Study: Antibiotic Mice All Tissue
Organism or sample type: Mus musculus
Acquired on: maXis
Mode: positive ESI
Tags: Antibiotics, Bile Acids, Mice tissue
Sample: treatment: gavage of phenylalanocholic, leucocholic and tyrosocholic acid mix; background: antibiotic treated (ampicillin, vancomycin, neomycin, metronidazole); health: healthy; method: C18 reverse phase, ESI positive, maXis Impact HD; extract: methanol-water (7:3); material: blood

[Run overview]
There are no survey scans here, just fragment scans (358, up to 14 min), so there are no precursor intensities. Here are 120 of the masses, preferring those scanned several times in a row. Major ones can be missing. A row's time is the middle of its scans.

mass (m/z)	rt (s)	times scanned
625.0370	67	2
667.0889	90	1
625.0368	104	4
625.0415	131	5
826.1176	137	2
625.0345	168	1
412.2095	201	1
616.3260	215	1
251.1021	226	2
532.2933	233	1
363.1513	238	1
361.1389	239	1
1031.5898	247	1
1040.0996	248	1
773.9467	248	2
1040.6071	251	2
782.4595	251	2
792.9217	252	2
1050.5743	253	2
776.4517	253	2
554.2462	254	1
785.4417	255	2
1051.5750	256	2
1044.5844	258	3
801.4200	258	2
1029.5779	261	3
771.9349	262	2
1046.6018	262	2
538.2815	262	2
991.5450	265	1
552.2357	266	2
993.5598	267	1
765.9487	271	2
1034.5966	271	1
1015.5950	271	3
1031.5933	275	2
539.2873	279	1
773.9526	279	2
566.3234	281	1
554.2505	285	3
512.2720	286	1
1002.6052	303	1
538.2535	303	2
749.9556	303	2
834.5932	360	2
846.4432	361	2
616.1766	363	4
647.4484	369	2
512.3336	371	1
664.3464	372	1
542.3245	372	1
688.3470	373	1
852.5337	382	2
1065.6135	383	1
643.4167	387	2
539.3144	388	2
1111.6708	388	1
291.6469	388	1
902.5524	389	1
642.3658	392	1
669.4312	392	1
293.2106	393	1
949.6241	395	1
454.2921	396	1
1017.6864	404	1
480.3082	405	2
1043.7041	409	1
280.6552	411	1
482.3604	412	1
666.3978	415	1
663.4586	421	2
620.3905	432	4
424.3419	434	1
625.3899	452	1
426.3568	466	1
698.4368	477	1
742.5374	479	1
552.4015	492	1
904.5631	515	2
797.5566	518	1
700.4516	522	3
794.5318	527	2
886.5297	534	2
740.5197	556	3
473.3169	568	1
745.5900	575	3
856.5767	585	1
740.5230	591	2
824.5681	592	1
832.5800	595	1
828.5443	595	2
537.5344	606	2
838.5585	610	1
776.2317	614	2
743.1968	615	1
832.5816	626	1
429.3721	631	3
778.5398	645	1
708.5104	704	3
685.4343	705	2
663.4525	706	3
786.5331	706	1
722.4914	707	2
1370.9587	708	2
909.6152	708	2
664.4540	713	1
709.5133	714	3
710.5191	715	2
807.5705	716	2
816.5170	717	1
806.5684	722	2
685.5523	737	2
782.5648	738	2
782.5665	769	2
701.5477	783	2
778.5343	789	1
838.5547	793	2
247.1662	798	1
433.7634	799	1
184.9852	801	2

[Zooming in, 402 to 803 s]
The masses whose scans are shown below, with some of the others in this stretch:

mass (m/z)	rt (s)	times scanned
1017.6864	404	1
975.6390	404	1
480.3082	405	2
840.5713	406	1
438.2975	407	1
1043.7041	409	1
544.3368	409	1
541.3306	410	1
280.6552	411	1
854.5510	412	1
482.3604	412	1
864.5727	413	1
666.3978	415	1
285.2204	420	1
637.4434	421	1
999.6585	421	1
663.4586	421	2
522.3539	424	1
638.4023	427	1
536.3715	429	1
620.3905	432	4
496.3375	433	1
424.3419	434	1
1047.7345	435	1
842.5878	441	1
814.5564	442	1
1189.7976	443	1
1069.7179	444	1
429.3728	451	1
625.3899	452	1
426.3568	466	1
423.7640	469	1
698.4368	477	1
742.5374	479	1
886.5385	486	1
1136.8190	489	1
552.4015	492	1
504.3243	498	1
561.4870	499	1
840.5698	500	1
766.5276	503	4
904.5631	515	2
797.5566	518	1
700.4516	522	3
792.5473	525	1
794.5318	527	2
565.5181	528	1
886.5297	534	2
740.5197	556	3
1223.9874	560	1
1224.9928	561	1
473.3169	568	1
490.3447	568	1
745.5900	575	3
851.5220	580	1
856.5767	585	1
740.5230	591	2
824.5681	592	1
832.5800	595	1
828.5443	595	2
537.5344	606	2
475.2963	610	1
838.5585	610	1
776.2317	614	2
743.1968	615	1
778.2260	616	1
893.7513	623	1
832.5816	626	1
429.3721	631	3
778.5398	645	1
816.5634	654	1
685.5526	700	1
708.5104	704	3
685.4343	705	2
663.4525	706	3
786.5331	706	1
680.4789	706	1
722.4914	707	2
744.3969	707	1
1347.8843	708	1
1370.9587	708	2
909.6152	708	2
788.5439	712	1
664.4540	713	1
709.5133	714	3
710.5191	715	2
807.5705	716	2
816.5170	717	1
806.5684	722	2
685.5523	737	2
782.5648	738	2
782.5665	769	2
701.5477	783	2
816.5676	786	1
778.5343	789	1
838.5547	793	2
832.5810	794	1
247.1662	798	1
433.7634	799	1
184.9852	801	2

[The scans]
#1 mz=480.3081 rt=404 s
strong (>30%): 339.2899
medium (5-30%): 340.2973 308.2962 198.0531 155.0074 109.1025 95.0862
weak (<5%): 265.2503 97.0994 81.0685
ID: Level 3: LPE 18:1 | C23H46NO7P | [M+H]+.
Peak formulas, by exact mass: m/z 81.0685 C6H9+; m/z 95.0862 C7H11+; m/z 109.1025 C8H13+; m/z 265.2503 C18H33O+; m/z 308.2962 C20H38NO+; m/z 339.2899 C21H39O3+

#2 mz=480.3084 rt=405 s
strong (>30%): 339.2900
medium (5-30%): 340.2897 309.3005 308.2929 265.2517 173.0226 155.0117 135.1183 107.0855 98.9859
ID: Lipid: LPE 18:1 (C23H46NO7P, [M+H]+).
Peak formulas, by exact mass: m/z 107.0855 C8H11+; m/z 265.2517 C18H33O+; m/z 308.2929 C20H38NO+; m/z 339.2900 C21H39O3+

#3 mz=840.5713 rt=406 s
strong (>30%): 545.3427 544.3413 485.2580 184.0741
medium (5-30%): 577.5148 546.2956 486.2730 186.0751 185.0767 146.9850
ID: Best ion formula, uncertain: C46H83NO10P+.
Peak formulas, by exact mass: m/z 146.9850 C4H4O4P+; m/z 186.0751 C8H12NO4+; m/z 544.3413 C28H51NO7P+

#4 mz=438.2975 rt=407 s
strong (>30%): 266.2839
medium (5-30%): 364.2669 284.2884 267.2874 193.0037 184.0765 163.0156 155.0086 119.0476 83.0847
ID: Ion C21H45NO6P+, likely [M+H]+ of C21H44NO6P; structure open.
Peak formulas, by exact mass: m/z 83.0847 C6H11+; m/z 119.0476 C8H7O+; m/z 163.0156 C5H8O4P+; m/z 266.2839 C18H36N+

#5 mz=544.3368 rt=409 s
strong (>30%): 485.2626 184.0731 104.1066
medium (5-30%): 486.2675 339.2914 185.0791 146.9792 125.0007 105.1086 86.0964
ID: Ion formula C26H52NNaO7P+; adduct and structure open. Class: Glycerophospholipids.
Peak formulas, by exact mass: m/z 86.0964 C5H12N+; m/z 104.1066 C5H14NO+; m/z 485.2626 C23H43NaO7P+

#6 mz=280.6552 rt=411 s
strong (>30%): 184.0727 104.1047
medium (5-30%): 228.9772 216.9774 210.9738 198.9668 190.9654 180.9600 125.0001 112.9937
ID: Reads as inorganic or metal-containing ion. This scan alone may not settle the call.

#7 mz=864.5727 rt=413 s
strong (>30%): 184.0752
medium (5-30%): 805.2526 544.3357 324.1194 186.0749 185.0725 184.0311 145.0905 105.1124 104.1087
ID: Ion C48H83NO10P+, likely [M+H]+ of C48H82NO10P; structure open. Class: Glycerophospholipids.
Peak formulas, by exact mass: m/z 186.0749 C8H12NO4+; m/z 324.1194 C12H23NO7P+

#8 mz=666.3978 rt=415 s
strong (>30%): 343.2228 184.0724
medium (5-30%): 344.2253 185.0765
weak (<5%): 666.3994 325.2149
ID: A weak lead: PC 24:2;O3, C32H60NO11P, [M+H]+.
Peak formulas, by exact mass: m/z 343.2228 C15H36O6P+; m/z 666.3994 precursor

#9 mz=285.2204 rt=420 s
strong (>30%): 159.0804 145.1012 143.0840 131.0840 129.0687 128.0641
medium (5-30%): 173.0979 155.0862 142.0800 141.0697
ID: Ion formula C20H29O+; adduct and structure open.
Peak formulas, by exact mass: m/z 129.0687 C10H9+; m/z 131.0840 C10H11+; m/z 141.0697 C11H9+; m/z 143.0840 C11H11+; m/z 145.1012 C11H13+; m/z 155.0862 C12H11+; m/z 159.0804 C11H11O+

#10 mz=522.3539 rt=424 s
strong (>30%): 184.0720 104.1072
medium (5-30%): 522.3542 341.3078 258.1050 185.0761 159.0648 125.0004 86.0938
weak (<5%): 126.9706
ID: Fragments are those of a lysophosphatidylcholine. Mass fits LPC 18:1, C26H52NO7P, as [M+H]+.
Peak formulas, by exact mass: m/z 104.1072 C5H14NO+; m/z 125.0004 C2H6O4P+; m/z 159.0648 C7H11O4+; m/z 522.3542 precursor

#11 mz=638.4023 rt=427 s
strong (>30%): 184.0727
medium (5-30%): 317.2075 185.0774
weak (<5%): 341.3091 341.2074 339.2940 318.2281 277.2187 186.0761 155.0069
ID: Best ion formula, uncertain: C31H61NO10P+. This ion alone may not settle the call.

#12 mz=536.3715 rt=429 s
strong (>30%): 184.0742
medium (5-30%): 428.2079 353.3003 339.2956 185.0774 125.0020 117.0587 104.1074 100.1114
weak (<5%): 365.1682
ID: LPC 19:1, C27H54NO7P, [M+H]+; lysophosphatidylcholine by its class-specific fragments.
Peak formulas, by exact mass: m/z 100.1114 C6H14N+; m/z 104.1074 C5H14NO+

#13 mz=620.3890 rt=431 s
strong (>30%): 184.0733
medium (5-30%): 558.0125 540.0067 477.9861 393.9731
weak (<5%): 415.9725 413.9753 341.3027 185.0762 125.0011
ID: Best ion formula, uncertain: C31H59NO9P+.

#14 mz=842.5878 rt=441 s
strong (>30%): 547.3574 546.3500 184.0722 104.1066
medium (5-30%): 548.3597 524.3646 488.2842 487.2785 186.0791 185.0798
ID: Best ion formula, uncertain: C46H85NO10P+. This scan alone may not settle the call.
Peak formulas, by exact mass: m/z 104.1066 C5H14NO+; m/z 185.0798 C9H13O4+; m/z 487.2785 C25H44O7P+; m/z 547.3574 C25H56O10P+

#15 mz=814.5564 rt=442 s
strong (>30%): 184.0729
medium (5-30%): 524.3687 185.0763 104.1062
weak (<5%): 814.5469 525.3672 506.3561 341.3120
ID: Best ion formula, uncertain: C44H81NO10P+. Class: Glycerophospholipids.
Possible structures (probability): p-isopgf2-pc, CCCCCCCCCCCCCCCC(=O)OCC(COP(=O)([O-])OCC[N+](C)(C)C)OC(=O)CCCC=CCC1C(O)CC(O)C1C=CC(O)CCCCC as [M+H-H2O]+: 0.07; CCCCCCCCCCCCCCC=COCC(COP(=O)([O-])OCC[N+](C)(C)C)OC(=O)CCCC=CCC1C(=O)CC(O)C1C=CC(O)CCCCC as [M+H]+: 0.04; CCC=CCC(O)C=CC1C2CC(OO2)C1CC=CCCCC(=O)OC(COCCCCCCCCCCCCCCCC)COP(=O)([O-])OCC[N+](C)(C)C as [M+H]+: 0.04; CCCCCCCCCCCCCCC=COCC(COP(=O)([O-])OCC[N+](C)(C)C)OC(=O)CCCC=CCC1C(O)CC(=O)C1C=CC(O)CCCCC as [M+H]+: 0.03; none of these: 0.82
Peak formulas, by exact mass: m/z 104.1062 C5H14NO+; m/z 524.3687 C26H55NO7P+

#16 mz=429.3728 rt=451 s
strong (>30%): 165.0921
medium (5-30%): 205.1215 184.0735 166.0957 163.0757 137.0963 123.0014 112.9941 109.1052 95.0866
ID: Best ion formula, uncertain: C29H49O2+. This scan alone may not settle the call.
Peak formulas, by exact mass: m/z 95.0866 C7H11+; m/z 137.0963 C9H13O+; m/z 163.0757 C10H11O2+; m/z 165.0921 C10H13O2+; m/z 205.1215 C13H17O2+

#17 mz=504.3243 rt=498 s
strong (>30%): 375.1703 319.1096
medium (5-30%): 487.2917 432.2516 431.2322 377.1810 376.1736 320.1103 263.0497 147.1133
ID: Best ion formula, uncertain: C29H47NO4P+.
Possible structures for C29H43O4P [M+NH4]+ (probability): CC(C)(C)c1cc2c(c(C(C)(C)C)c1)OP(=O)(O)Oc1c(cc(C(C)(C)C)cc1C(C)(C)C)C2: 0.49; none of these: 0.51
Peak formulas, by exact mass: m/z 319.1096 C17H20O4P+; m/z 375.1703 C21H28O4P+; m/z 431.2322 C25H36O4P+

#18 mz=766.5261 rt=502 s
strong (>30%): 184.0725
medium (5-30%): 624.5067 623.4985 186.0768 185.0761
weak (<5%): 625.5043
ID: A weak lead: PE 38:6, C43H74NO8P, [M+H]+. The selected precursor is its M+2 isotope peak.

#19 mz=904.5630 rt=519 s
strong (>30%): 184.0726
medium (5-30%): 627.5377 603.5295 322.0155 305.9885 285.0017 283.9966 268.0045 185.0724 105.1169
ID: Best ion formula, uncertain: C50H83NO11P+. This scan alone may not settle the call.
Peak formulas, by exact mass: m/z 268.0045 C3H11NO11P+; m/z 283.9966 C10H7NO7P+; m/z 627.5377 C41H71O4+

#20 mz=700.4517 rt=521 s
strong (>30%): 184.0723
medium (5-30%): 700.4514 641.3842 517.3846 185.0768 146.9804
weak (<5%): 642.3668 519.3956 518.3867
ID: Ion formula C35H68NNaO9P+; adduct and structure open. Class: Glycerophospholipids.
Peak formulas, by exact mass: m/z 146.9804 C2H5NaO4P+; m/z 641.3842 C32H59NaO9P+; m/z 700.4514 precursor

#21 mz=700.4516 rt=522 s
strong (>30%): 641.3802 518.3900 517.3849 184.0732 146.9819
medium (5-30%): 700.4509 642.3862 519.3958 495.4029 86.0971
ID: Ion C35H68NNaO9P+, likely [M+Na]+ of C35H68NO9P; structure open. Class: Glycerophospholipids.
Peak formulas, by exact mass: m/z 86.0971 C5H12N+; m/z 146.9819 C2H5NaO4P+; m/z 641.3802 C32H59NaO9P+; m/z 700.4509 precursor

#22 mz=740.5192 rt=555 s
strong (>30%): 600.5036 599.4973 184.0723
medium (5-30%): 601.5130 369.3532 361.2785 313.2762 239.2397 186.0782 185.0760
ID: Ion formula C41H75NO8P+; adduct and structure open. Class: Glycerophospholipids.
Peak formulas, by exact mass: m/z 369.3532 C27H45+

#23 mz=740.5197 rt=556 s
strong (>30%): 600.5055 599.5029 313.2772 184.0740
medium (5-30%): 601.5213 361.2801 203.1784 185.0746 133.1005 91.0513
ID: Ion formula C41H75NO8P+; adduct and structure open. Class: Glycerophospholipids.
Peak formulas, by exact mass: m/z 133.1005 C10H13+; m/z 203.1784 C15H23+; m/z 599.5029 C39H67O4+; m/z 601.5213 C39H69O4+

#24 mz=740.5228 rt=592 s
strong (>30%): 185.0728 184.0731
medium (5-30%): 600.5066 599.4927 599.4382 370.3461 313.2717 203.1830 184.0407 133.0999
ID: Ion formula C41H75NO8P+; adduct and structure open. Class: Glycerophospholipids.
Peak formulas, by exact mass: m/z 133.0999 C10H13+; m/z 184.0407 C11H6NO2+; m/z 313.2717 C19H37O3+; m/z 370.3461 C26H44N+; m/z 600.5066 C35H71NO4P+

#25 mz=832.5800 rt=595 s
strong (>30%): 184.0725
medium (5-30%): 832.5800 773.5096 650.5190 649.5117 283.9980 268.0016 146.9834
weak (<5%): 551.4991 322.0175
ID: Ion C48H83NO8P+, likely [M+H]+ of C48H82NO8P; structure open. Class: Glycerophospholipids.
Peak formulas, by exact mass: m/z 146.9834 C4H4O4P+; m/z 268.0016 C10H7NO6P+; m/z 773.5096 C45H74O8P+; m/z 832.5800 precursor

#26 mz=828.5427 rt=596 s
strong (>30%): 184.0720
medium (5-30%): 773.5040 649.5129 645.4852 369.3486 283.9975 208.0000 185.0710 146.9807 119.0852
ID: Best ion formula, uncertain: C46H80NNaO8P+. This scan alone may not settle the call.
Peak formulas, by exact mass: m/z 119.0852 C9H11+; m/z 146.9807 C2H5NaO4P+; m/z 773.5040 C43H75NaO8P+

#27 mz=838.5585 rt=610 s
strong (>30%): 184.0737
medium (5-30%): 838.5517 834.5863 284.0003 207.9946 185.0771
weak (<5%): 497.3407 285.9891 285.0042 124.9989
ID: Tentatively PC(MonoMe(11,3)/MonoMe(11,3)), CCCc1cc(C)c(CCCCCCCCCCC(=O)OCC(COP(=O)(O)OCC[N+](C)(C)C)OC(=O)CCCCCCCCCCc2oc(CCC)cc2C)o1 or a related isomer (C46H81NO10P, [M]+).
Peak formulas, by exact mass: m/z 124.9989 C2H6O4P+; m/z 838.5517 precursor

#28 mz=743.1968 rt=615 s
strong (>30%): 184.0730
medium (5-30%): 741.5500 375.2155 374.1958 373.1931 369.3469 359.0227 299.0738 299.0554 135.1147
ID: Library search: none. No formula scored well.

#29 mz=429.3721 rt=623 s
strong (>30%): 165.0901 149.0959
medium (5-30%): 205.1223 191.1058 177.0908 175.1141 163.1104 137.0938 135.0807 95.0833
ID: Ion formula C29H49O2+; adduct and structure open.
Possible structures for C29H48O2 [M+H]+ (probability): Cc1c(C)c2c(c(C)c1O)CCC(C)(C=CCC(C)CCCC(C)CCCC(C)C)O2: 0.26; none of these: 0.74
Peak formulas, by exact mass: m/z 135.0807 C9H11O+; m/z 149.0959 C10H13O+; m/z 163.1104 C11H15O+; m/z 165.0901 C10H13O2+; m/z 177.0908 C11H13O2+; m/z 191.1058 C12H15O2+; m/z 205.1223 C13H17O2+

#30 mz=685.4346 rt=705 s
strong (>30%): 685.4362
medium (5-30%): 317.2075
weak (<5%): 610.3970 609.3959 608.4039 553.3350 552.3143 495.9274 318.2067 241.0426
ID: Ion formula C42H63NaO4P+; adduct and structure open. This ion alone may not settle the call.

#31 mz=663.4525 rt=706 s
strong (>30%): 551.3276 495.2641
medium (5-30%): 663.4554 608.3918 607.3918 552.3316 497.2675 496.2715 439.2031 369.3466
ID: Tris(2,4-di-tert-butylphenyl)phosphate, C42H63O4P, [M+H]+, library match (level 2). SMILES CC(C)(C)c1ccc(OP(=O)(Oc2ccc(C(C)(C)C)cc2C(C)(C)C)Oc2ccc(C(C)(C)C)cc2C(C)(C)C)c(C(C)(C)C)c1.
Peak formulas, by exact mass: m/z 439.2031 C26H32O4P+; m/z 495.2641 C30H40O4P+; m/z 551.3276 C34H48O4P+; m/z 607.3918 C38H56O4P+; m/z 663.4554 precursor

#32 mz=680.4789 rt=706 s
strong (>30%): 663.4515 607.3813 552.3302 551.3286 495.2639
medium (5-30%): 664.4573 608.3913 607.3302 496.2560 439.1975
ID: Comes out with scan 31, and together they fit one molecule, C42H63O4P, as [M+H]+ there and [M+NH4]+ here. The ion is then C42H67NO4P+.
Peak formulas, by exact mass: m/z 495.2639 C30H40O4P+; m/z 551.3286 C34H48O4P+; m/z 608.3913 C37H55NO4P+; m/z 663.4515 C42H64O4P+

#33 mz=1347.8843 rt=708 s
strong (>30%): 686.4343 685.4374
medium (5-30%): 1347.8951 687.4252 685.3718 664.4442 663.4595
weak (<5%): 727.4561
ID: Elutes with scan 31, and the two masses fit one molecule, C42H63O4P, as [M+H]+ there and [2M+Na]+ here. So this ion is probably C84H126NaO8P2+.

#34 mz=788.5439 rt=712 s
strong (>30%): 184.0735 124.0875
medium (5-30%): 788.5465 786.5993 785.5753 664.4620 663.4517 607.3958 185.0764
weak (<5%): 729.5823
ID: Likely the lipid PS 36:2 (C42H78NO10P, [M+H]+).
Peak formulas, by exact mass: m/z 607.3958 C31H60O9P+; m/z 788.5465 precursor

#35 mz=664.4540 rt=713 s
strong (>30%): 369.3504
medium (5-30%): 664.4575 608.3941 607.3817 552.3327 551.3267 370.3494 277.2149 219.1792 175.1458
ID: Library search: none. No formula scored well. Losses from the precursor: C4H8 to 608.3941.

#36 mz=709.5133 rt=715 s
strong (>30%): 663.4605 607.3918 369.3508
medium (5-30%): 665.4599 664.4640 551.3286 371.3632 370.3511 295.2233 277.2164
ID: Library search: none. No formula scored well.

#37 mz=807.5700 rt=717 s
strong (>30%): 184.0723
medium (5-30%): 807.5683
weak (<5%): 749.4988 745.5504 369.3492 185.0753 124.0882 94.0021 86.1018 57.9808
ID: Likely the lipid PC 38:6 (C46H80NO8P, [M+H]+). The selected precursor is its M+1 isotope peak.

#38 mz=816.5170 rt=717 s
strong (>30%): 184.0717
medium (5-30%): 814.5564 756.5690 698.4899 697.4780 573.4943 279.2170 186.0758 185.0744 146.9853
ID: Likely the lipid PC 38:9;O (C46H74NO9P, [M+H]+).
Peak formulas, by exact mass: m/z 146.9853 C4H4O4P+; m/z 279.2170 C14H31O5+; m/z 697.4780 C39H70O8P+; m/z 698.4899 C42H69NO5P+

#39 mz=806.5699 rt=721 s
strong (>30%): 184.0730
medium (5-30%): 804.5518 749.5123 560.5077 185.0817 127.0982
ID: Fragments are those of a phosphatidylcholine. Mass fits PC 38:6, C46H80NO8P, as [M+H]+.
Peak formulas, by exact mass: m/z 185.0817 C9H13O4+; m/z 749.5123 C43H74O8P+

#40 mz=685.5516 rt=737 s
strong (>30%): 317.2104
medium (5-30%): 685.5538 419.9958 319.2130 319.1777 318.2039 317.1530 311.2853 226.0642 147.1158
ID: Ion C45H74NaO3+, likely [M+Na]+ of C45H74O3; structure open. Class: Steroids and steroid derivatives.
Peak formulas, by exact mass: m/z 147.1158 C11H15+; m/z 685.5538 precursor

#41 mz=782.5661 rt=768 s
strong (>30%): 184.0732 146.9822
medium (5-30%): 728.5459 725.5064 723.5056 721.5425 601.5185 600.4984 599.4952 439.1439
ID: Best ion formula, uncertain: C42H82NNaO8P+. Class: Glycerophospholipids.
Peak formulas, by exact mass: m/z 146.9822 C2H5NaO4P+; m/z 600.4984 C36H67NNaO4+; m/z 725.5064 C39H75NaO8P+

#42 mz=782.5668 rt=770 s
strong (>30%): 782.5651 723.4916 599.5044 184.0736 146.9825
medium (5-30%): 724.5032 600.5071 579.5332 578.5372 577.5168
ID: Ion formula C42H82NNaO8P+; adduct and structure open. Class: Glycerophospholipids.
Peak formulas, by exact mass: m/z 146.9825 C2H5NaO4P+; m/z 723.4916 C39H73NaO8P+; m/z 782.5651 precursor

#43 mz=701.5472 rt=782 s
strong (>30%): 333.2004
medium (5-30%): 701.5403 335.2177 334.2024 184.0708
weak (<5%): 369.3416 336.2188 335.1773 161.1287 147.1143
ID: Ion C45H74NaO4+, likely [M+Na]+ of C45H74O4; structure open. Class: Steroids and steroid derivatives.
Peak formulas, by exact mass: m/z 333.2004 C18H30NaO4+; m/z 335.2177 C18H32NaO4+; m/z 701.5403 precursor

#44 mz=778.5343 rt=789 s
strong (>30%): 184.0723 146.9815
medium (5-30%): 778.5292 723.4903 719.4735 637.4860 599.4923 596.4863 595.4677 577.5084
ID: Likely the lipid PC 36:6 (C44H76NO8P, [M+H]+). This scan alone may not settle the call.
Peak formulas, by exact mass: m/z 637.4860 C41H65O5+; m/z 723.4903 C41H72O8P+; m/z 778.5292 precursor

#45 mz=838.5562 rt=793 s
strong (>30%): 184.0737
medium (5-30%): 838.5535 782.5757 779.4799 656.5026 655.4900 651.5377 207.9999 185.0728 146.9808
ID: Likely the lipid PC 38:6;O2 (C46H80NO10P, [M+H]+).
Peak formulas, by exact mass: m/z 207.9999 C5H7NO6P+; m/z 779.4799 C43H72O10P+; m/z 838.5535 precursor

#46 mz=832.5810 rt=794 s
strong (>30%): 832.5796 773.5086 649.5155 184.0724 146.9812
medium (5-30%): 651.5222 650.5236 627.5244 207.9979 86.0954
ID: Best ion formula, uncertain: C46H84NNaO8P+. Class: Glycerophospholipids.
Peak formulas, by exact mass: m/z 86.0954 C5H12N+; m/z 146.9812 C2H5NaO4P+; m/z 207.9979 C3H8NNaO6P+; m/z 773.5086 C43H75NaO8P+

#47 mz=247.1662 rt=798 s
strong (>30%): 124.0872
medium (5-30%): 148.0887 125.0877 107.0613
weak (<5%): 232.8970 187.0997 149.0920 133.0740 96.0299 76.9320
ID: Best ion formula, uncertain: C12H19N6+.
Peak formulas, by exact mass: m/z 107.0613 C6H7N2+; m/z 124.0872 C6H10N3+

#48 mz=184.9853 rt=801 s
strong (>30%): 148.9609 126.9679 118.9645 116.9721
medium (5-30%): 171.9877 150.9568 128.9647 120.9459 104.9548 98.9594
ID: Reads as inorganic or metal-containing ion.

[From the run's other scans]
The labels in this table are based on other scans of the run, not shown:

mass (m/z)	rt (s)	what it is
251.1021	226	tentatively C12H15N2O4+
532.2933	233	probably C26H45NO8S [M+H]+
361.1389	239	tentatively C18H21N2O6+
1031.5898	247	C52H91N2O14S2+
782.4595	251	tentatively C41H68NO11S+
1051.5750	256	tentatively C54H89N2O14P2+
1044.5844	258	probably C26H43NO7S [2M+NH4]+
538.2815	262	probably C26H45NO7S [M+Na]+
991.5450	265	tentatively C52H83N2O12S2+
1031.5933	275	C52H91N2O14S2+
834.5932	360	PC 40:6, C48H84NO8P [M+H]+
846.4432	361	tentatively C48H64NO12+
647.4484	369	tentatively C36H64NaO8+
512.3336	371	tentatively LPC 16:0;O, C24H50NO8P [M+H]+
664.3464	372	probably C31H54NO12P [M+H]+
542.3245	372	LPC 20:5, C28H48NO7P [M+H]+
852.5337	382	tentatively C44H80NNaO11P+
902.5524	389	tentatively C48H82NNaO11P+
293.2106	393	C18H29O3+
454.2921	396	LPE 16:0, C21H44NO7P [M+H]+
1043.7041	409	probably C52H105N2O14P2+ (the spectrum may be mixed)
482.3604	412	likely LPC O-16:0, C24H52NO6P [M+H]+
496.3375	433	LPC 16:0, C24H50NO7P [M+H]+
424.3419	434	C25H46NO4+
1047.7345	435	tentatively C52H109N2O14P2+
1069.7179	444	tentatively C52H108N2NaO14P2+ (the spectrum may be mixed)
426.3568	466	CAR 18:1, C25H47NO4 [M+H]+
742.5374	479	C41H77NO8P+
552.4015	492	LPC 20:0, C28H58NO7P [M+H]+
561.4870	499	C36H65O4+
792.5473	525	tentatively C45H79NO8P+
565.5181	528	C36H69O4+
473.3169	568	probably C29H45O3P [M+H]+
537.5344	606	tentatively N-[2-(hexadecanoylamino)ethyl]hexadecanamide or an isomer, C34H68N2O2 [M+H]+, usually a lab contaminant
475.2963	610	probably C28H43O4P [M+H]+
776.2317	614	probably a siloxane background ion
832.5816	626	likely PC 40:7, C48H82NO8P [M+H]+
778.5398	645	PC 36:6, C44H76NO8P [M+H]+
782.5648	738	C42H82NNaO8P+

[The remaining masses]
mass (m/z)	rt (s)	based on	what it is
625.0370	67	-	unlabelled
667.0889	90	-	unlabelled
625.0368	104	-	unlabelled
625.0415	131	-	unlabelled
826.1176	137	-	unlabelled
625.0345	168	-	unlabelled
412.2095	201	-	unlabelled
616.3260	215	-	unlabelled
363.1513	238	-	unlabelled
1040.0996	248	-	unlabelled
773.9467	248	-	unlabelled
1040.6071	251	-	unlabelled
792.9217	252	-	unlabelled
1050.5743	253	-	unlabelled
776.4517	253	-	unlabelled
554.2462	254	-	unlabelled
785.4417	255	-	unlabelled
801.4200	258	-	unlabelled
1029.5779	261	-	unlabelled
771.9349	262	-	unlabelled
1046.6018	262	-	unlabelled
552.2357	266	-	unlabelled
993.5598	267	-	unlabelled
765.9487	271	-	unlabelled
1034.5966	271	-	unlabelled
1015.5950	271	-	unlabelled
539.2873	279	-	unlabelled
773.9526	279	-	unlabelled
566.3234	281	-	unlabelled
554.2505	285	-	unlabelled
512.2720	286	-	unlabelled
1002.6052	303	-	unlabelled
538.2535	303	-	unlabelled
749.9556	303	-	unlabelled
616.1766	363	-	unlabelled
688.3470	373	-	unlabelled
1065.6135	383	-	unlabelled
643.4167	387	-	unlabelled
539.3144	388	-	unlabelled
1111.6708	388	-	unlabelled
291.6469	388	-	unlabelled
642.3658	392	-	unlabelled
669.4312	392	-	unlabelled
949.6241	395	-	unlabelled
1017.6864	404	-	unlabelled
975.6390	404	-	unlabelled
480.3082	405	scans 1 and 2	LPE 18:1, C23H46NO7P [M+H]+
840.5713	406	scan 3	tentatively C46H83NO10P+
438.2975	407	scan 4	probably C21H44NO6P [M+H]+
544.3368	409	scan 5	C26H52NNaO7P+
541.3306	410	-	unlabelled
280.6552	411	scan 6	probably an inorganic or metal-containing ion
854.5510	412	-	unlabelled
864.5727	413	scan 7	probably C48H82NO10P [M+H]+
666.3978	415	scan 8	tentatively PC 24:2;O3, C32H60NO11P [M+H]+
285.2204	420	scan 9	C20H29O+
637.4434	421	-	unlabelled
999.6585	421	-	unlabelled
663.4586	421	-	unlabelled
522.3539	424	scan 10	LPC 18:1, C26H52NO7P [M+H]+
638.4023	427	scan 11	tentatively C31H61NO10P+
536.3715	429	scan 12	LPC 19:1, C27H54NO7P [M+H]+
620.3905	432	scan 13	tentatively C31H59NO9P+
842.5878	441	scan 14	tentatively C46H85NO10P+
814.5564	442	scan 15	tentatively C44H81NO10P+
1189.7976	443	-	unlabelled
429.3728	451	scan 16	tentatively C29H49O2+
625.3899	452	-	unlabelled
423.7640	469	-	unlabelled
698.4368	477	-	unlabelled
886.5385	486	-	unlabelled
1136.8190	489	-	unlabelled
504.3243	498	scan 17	tentatively C29H47NO4P+
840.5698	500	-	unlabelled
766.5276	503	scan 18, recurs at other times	perhaps an isotope peak of C43H75NO8P+ (perhaps background, or a peak's tail)
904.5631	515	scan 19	tentatively C50H83NO11P+
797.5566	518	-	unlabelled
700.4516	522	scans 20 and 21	probably C35H68NO9P [M+Na]+
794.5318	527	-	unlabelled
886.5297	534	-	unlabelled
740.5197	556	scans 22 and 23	C41H75NO8P+
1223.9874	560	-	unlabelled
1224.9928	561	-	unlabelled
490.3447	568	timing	probably [M+NH4]+ of the molecule that gives 473.3169 (C29H45O3P)
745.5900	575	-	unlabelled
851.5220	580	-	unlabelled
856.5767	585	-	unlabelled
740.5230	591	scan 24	C41H75NO8P+
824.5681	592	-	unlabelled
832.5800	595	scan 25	probably C48H82NO8P [M+H]+
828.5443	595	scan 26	tentatively C46H80NNaO8P+
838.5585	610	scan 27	tentatively PC(MonoMe(11,3)/MonoMe(11,3)) or an isomer, C46H81NO10P [M]+
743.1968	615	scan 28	unlabelled
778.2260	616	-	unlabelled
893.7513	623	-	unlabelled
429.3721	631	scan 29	C29H49O2+
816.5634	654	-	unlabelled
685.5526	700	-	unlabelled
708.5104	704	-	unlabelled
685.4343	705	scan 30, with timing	probably [M+Na]+ of the molecule that gives 663.4525 (putatively Tris(2,4-di-tert-butylphenyl)phosphate), usually a lab contaminant
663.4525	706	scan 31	putatively Tris(2,4-di-tert-butylphenyl)phosphate, C42H63O4P [M+H]+, usually a lab contaminant
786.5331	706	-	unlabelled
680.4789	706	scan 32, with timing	probably [M+NH4]+ of the molecule that gives 663.4525 (putatively Tris(2,4-di-tert-butylphenyl)phosphate), usually a lab contaminant
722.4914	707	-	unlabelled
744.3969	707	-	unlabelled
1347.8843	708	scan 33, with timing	probably [2M+Na]+ of the molecule that gives 663.4525 (putatively Tris(2,4-di-tert-butylphenyl)phosphate), usually a lab contaminant
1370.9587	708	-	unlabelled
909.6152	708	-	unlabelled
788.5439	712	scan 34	likely PS 36:2, C42H78NO10P [M+H]+
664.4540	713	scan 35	unlabelled
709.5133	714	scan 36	unlabelled
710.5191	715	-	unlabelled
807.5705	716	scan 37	perhaps an isotope peak of C46H81NO8P+
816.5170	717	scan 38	likely PC 38:9;O, C46H74NO9P [M+H]+
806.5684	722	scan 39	PC 38:6, C46H80NO8P [M+H]+
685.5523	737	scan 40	probably C45H74O3 [M+Na]+
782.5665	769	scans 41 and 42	tentatively C42H82NNaO8P+
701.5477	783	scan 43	probably C45H74O4 [M+Na]+
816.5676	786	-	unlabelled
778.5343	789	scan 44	likely PC 36:6, C44H76NO8P [M+H]+
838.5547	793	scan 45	likely PC 38:6;O2, C46H80NO10P [M+H]+
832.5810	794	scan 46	tentatively C46H84NNaO8P+
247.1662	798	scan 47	tentatively C12H19N6+
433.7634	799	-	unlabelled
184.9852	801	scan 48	probably an inorganic or metal-containing ion

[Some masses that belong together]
- At 568 s, 2 masses probably come from one molecule, C29H45O3P: 473.3169 [M+H]+ and 490.3447 [M+NH4]+.
- At 706 s, 4 masses probably come from one molecule, putatively Tris(2,4-di-tert-butylphenyl)phosphate (C42H63O4P), usually a lab contaminant: 663.4525 [M+H]+, 685.4343 [M+Na]+, 680.4789 [M+NH4]+ and 1347.8843 [2M+Na]+.